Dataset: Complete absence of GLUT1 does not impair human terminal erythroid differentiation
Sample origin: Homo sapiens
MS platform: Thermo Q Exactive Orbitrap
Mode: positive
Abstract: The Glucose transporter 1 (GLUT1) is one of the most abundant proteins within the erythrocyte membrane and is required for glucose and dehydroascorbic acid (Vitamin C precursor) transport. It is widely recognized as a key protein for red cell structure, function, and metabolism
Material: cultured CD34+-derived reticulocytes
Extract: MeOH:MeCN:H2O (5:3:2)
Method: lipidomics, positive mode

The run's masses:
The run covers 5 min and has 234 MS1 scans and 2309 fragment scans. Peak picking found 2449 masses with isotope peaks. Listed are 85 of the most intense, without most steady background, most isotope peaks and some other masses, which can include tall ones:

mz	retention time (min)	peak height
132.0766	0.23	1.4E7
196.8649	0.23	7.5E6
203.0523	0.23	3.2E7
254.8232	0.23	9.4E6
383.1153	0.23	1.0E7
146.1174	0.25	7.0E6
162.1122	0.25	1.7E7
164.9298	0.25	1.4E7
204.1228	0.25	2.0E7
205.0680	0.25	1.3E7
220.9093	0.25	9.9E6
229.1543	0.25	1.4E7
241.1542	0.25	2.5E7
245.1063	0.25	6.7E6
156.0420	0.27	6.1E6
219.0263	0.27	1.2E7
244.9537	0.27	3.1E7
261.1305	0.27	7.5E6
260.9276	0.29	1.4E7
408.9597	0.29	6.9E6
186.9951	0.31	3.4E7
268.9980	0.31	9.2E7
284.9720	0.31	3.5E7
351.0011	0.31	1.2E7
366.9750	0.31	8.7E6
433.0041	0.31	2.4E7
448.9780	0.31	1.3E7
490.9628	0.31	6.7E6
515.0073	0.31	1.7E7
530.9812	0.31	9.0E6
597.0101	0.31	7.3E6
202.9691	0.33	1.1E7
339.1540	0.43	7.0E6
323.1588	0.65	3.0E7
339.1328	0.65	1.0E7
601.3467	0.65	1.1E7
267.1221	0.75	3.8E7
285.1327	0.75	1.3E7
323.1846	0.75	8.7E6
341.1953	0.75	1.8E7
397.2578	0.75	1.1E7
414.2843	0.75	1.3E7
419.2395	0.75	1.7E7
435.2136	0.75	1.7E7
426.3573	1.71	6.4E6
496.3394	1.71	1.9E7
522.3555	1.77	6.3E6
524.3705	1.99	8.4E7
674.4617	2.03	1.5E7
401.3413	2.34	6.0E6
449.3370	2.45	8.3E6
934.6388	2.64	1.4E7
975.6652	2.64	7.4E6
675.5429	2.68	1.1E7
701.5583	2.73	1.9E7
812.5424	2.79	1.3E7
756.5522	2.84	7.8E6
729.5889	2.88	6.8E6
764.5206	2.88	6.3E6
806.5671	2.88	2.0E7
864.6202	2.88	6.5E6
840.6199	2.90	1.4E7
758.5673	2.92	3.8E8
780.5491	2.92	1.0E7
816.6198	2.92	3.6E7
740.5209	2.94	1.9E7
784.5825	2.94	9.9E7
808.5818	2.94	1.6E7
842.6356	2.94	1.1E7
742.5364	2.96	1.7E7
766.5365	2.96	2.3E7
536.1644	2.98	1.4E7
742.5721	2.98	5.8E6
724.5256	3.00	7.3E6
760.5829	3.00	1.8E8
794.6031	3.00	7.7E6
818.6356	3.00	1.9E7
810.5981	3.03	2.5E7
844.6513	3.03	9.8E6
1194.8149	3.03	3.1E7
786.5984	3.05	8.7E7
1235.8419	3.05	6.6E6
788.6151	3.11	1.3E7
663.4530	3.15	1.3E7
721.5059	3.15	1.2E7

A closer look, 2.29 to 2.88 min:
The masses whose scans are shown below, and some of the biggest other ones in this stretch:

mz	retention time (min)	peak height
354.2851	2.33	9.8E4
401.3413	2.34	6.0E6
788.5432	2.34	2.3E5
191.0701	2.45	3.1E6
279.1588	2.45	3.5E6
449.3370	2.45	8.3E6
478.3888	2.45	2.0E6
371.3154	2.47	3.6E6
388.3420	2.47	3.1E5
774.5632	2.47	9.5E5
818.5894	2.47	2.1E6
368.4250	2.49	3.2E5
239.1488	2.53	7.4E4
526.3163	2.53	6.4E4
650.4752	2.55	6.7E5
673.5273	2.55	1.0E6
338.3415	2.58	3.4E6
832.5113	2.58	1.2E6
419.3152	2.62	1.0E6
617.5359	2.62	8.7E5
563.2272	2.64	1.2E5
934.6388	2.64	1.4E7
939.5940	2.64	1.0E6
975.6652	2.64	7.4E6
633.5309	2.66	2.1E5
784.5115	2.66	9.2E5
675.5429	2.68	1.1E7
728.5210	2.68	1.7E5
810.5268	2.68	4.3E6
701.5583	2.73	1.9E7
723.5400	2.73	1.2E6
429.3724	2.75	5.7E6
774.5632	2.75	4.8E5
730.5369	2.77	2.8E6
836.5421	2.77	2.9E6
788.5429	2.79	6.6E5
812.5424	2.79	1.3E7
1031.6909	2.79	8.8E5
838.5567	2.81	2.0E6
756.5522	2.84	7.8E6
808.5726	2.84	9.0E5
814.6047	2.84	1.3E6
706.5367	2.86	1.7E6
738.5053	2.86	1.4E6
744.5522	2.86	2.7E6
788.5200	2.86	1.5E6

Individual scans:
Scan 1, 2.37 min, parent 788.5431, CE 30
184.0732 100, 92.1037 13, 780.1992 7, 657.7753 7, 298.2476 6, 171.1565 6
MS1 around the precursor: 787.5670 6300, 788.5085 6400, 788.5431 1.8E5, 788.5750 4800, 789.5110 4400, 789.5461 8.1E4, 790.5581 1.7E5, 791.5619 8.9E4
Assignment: Ion formula C42H79NO10P+; adduct and structure open. (p = 0.97).
Peak formulas, by exact mass: 184.0732 C5H15NO4P+

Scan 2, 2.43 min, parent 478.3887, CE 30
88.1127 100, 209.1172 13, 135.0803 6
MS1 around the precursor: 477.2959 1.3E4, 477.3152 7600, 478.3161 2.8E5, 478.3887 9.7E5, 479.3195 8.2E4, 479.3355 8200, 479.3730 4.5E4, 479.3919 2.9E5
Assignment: Ion formula C29H52NO4+; adduct and structure open. (p = 0.92). Class: Steroids and steroid derivatives.
Peak formulas, by exact mass: 209.1172 C12H17O3+ | 135.0803 C9H11O+ | 88.1127 C5H14N+

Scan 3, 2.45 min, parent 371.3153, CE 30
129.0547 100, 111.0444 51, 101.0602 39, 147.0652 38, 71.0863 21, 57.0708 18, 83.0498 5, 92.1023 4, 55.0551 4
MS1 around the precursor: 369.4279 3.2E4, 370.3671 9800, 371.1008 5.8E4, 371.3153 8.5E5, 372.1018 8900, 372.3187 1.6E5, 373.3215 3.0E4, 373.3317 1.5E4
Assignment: Level 2: Di(2-ethylhexyl) adipate | C22H42O4 | [M+H]+ | CCCCC(CC)COC(=O)CCCCC(=O)OCC(CC)CCCC.
Peak formulas, by exact mass: 147.0652 C6H11O4+ | 129.0547 C6H9O3+ | 111.0444 C6H7O2+ | 101.0602 C5H9O2+ | 83.0498 C5H7O+ | 71.0863 C5H11+ | 57.0708 C4H9+ (piece *CCCC) | 55.0551 C4H7+

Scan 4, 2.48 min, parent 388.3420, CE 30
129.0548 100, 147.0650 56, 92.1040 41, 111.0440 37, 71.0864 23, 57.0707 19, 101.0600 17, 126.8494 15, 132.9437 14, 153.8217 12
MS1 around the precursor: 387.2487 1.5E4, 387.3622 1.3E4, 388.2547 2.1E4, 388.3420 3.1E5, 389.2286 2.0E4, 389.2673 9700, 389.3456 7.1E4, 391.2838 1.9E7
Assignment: Elutes with scan 3, and the two masses fit one molecule, C22H42O4, as [M+H]+ there and [M+NH4]+ here. Best structure, with high confidence: Di(2-ethylhexyl) adipate, CCCCC(CC)COC(=O)CCCCC(=O)OCC(CC)CCCC (C22H42O4, [M+NH4]+). (p = 0.90). Class: Fatty Acyls.
Possible structures for C22H42O4 [M+NH4]+ (probability): Di(2-ethylhexyl) adipate, CCCCC(CC)COC(=O)CCCCC(=O)OCC(CC)CCCC: 90% | something else: 10%
Peak formulas, by exact mass: 147.0650 C6H11O4+ | 129.0548 C6H9O3+ | 111.0440 C6H7O2+ | 101.0600 C5H9O2+ | 71.0864 C5H11+ | 57.0707 C4H9+ (piece *CCCC)

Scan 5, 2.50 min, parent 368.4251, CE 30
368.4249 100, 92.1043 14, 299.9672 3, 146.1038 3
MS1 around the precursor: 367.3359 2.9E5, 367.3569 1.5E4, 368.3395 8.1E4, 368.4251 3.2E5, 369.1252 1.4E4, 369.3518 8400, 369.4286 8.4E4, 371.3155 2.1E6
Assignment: Tentative composition C25H54N+.

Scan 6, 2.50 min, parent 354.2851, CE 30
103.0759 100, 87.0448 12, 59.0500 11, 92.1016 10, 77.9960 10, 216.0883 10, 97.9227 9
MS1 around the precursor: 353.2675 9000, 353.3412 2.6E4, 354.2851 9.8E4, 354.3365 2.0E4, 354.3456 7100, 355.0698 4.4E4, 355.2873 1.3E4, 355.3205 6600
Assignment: Ion C17H40NO6+, likely [M+NH4]+ of C17H36O6; structure open. (p = 0.90). Class: Organooxygen compounds.
Possible structures for C17H36O6 [M+NH4]+ (probability): CCCCOCCOCCOCOCCOCCOCCCC: 26% | something else: 74%
Peak formulas, by exact mass: 103.0759 C5H11O2+ | 87.0448 C4H7O2+ | 59.0500 C3H7O+

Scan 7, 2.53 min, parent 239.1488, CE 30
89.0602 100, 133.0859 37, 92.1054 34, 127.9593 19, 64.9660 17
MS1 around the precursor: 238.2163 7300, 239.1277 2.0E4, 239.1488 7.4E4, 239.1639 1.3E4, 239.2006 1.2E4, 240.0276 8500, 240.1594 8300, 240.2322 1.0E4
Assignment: [M+H]+ of C10H22O6; best candidate, uncertain: pentaethylene glycol, OCCOCCOCCOCCOCCO. (p = 0.68) The spectrum may be mixed.
Possible structures for C10H22O6 [M+H]+ (probability): pentaethylene glycol, OCCOCCOCCOCCOCCO: 68% | something else: 32%
Peak formulas, by exact mass: 133.0859 C6H13O3+ (C4H10O3 lost) | 89.0602 C4H9O2+ (C6H14O4 lost)

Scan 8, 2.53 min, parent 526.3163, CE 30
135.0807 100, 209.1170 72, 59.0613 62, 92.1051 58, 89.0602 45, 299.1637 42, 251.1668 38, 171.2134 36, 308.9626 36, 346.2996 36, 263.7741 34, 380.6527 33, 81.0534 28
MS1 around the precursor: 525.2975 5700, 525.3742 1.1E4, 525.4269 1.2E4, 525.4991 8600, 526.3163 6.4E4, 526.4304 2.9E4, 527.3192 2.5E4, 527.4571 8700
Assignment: Tentative composition C31H44NO6+. This spectrum alone may not be enough to confirm it.

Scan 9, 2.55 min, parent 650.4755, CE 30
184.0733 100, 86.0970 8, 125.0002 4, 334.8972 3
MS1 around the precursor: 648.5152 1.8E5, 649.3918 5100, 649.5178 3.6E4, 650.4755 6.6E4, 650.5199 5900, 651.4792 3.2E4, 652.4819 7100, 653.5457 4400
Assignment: Ion formula C34H69NO8P+; adduct and structure open. (p = 1.00). Class: Glycerophospholipids.
Peak formulas, by exact mass: 184.0733 C5H15NO4P+ | 125.0002 C2H6O4P+ | 86.0970 C5H12N+

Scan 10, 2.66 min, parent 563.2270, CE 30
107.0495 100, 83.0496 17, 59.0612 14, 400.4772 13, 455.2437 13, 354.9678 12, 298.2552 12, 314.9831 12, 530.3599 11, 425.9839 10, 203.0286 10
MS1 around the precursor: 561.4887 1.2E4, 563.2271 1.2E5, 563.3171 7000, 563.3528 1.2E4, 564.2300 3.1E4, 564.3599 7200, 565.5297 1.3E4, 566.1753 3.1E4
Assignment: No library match. No formula scored well.

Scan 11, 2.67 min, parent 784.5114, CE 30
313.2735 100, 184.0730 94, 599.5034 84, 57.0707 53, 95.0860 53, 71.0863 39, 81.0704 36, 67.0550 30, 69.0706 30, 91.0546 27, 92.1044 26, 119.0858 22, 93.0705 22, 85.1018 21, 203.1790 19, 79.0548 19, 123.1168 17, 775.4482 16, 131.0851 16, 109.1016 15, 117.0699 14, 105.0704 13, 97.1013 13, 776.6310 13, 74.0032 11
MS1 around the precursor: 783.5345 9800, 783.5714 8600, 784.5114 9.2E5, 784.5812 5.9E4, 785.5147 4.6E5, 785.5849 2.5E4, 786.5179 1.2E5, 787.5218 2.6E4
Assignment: PS 36:4, C42H74NO10P, [M+H]+; phosphatidylserine by its class-specific fragments.
Peak formulas, by exact mass: 599.5034 C39H67O4+ (C3H8NO6P lost) | 131.0851 C10H11+ | 123.1168 C9H15+ | 119.0858 C9H11+ | 117.0699 C9H9+ | 109.1016 C8H13+ | 105.0704 C8H9+ | 97.1013 C7H13+ | 95.0860 C7H11+ | 93.0705 C7H9+ | 91.0546 C7H7+ | 85.1018 C6H13+ | 81.0704 C6H9+ | 79.0548 C6H7+ | 71.0863 C5H11+ | 69.0706 C5H9+ | 67.0550 C5H7+ | 57.0707 C4H9+

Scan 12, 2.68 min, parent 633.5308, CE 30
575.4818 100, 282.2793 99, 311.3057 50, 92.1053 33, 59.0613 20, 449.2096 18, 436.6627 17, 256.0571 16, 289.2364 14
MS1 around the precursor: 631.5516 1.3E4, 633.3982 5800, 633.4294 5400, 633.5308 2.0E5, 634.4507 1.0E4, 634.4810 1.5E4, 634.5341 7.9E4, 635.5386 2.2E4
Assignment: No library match. Tentative formulas, best first: C37H69N4O4+, score 0.09.

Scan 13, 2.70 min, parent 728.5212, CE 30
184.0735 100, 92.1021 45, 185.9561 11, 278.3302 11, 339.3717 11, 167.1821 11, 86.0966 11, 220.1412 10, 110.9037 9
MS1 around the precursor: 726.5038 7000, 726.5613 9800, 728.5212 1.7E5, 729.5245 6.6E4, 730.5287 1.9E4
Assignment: PC 32:3, C40H74NO8P, [M+H]+; phosphatidylcholine by its class-specific fragments.
Peak formulas, by exact mass: 184.0735 C5H15NO4P+ | 86.0966 C5H12N+

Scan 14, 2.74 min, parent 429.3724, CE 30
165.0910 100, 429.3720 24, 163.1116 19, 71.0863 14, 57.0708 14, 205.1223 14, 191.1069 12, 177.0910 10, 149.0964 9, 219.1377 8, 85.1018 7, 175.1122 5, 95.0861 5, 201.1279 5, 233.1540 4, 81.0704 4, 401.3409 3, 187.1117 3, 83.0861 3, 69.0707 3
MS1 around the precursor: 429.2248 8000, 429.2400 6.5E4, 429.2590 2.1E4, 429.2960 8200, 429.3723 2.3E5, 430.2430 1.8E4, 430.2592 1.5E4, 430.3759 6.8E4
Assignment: Ion formula C29H49O2+; adduct and structure open. (p = 0.99).
Peak formulas, by exact mass: 429.3720 C29H49O2+ precursor | 233.1540 C15H21O2+ (C14H28 lost) | 219.1377 C14H19O2+ | 205.1223 C13H17O2+ | 201.1279 C14H17O+ | 191.1069 C12H15O2+ | 177.0910 C11H13O2+ | 175.1122 C12H15O+ | 165.0910 C10H13O2+ | 163.1116 C11H15O+ | 149.0964 C10H13O+ | 95.0861 C7H11+ | 85.1018 C6H13+ | 81.0704 C6H9+ | 71.0863 C5H11+ | 57.0708 C4H9+

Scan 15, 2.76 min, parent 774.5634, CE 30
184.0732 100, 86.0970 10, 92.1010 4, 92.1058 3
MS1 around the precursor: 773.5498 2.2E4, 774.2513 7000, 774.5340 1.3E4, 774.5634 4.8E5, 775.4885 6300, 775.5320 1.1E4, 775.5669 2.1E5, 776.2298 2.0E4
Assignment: Ion formula C42H81NO9P+; adduct and structure open. (p = 0.95).
Peak formulas, by exact mass: 184.0732 C5H15NO4P+ | 86.0970 C5H12N+

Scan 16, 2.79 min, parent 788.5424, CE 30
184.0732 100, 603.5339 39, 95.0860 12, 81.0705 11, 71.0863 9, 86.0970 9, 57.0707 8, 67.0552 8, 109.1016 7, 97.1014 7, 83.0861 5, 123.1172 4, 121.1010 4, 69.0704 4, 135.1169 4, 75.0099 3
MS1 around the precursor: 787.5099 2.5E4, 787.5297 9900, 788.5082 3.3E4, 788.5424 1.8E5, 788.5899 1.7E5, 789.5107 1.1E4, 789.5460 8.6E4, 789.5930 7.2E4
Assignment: Ion C42H79NO10P+, likely [M+H]+ of C42H78NO10P; structure open. (p = 0.96). Class: Glycerophospholipids.
Peak formulas, by exact mass: 184.0732 C5H15NO4P+ | 123.1172 C9H15+ | 121.1010 C9H13+ | 109.1016 C8H13+ | 97.1014 C7H13+ | 95.0860 C7H11+ | 86.0970 C5H12N+ | 83.0861 C6H11+ | 81.0705 C6H9+ | 71.0863 C5H11+ | 69.0704 C5H9+ | 67.0552 C5H7+ | 57.0707 C4H9+

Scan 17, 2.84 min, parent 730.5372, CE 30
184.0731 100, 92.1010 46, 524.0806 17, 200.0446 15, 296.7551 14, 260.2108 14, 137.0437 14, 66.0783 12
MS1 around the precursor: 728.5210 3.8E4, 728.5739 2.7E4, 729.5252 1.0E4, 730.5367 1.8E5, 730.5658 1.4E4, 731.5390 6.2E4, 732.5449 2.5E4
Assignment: phosphatidylcholine; PC 32:2; C40H76NO8P; [M+H]+.
Peak formulas, by exact mass: 184.0731 C5H15NO4P+

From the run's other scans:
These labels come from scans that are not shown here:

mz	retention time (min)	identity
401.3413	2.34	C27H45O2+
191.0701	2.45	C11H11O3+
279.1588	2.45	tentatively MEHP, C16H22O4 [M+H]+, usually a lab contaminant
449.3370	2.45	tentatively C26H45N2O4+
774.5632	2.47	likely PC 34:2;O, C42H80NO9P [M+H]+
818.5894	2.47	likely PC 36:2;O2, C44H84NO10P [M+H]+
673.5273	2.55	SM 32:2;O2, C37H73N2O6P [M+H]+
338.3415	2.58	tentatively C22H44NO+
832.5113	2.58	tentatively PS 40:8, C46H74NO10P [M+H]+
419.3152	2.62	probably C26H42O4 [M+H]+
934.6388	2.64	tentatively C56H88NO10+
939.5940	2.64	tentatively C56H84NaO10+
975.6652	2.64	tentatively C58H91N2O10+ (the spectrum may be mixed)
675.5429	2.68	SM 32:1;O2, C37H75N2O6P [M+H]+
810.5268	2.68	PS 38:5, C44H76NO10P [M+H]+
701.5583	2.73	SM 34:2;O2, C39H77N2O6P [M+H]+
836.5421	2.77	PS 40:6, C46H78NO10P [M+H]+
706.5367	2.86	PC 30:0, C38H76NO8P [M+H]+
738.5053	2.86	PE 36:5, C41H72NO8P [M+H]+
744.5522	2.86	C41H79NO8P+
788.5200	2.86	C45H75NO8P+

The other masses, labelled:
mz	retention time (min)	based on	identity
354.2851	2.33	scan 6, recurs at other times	probably C17H36O6 [M+NH4]+ (perhaps background, or a peak's tail)
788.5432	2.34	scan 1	C42H79NO10P+
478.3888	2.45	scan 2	C29H52NO4+
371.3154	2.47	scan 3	putatively Di(2-ethylhexyl) adipate, C22H42O4 [M+H]+, usually a lab contaminant
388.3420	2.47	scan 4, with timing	probably [M+NH4]+ of the molecule that gives 371.3154 (putatively Di(2-ethylhexyl) adipate), usually a lab contaminant
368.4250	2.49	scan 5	tentatively C25H54N+
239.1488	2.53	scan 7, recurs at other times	tentatively pentaethylene glycol, C10H22O6 [M+H]+ (the spectrum may be mixed), usually a lab contaminant (perhaps background, or a peak's tail)
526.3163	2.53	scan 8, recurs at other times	tentatively C31H44NO6+ (perhaps background, or a peak's tail)
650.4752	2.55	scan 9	C34H69NO8P+
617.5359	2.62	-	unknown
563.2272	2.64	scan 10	unknown
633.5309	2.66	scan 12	unknown
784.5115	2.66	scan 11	PS 36:4, C42H74NO10P [M+H]+
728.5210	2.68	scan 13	PC 32:3, C40H74NO8P [M+H]+
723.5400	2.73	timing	probably [M+Na]+ of the molecule that gives 701.5583 (SM 34:2;O2)
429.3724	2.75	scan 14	C29H49O2+
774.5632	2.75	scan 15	C42H81NO9P+
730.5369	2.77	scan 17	PC 32:2, C40H76NO8P [M+H]+
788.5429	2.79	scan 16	probably C42H78NO10P [M+H]+
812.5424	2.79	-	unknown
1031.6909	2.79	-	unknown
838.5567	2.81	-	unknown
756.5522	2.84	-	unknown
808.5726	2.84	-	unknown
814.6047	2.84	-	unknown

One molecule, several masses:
- At 2.47 min, 2 masses probably come from one molecule, putatively Di(2-ethylhexyl) adipate (C22H42O4), usually a lab contaminant: 371.3154 [M+H]+ and 388.3420 [M+NH4]+.
- At 2.73 min, 2 masses probably come from one molecule, SM 34:2;O2 (C39H77N2O6P): 701.5583 [M+H]+ and 723.5400 [M+Na]+.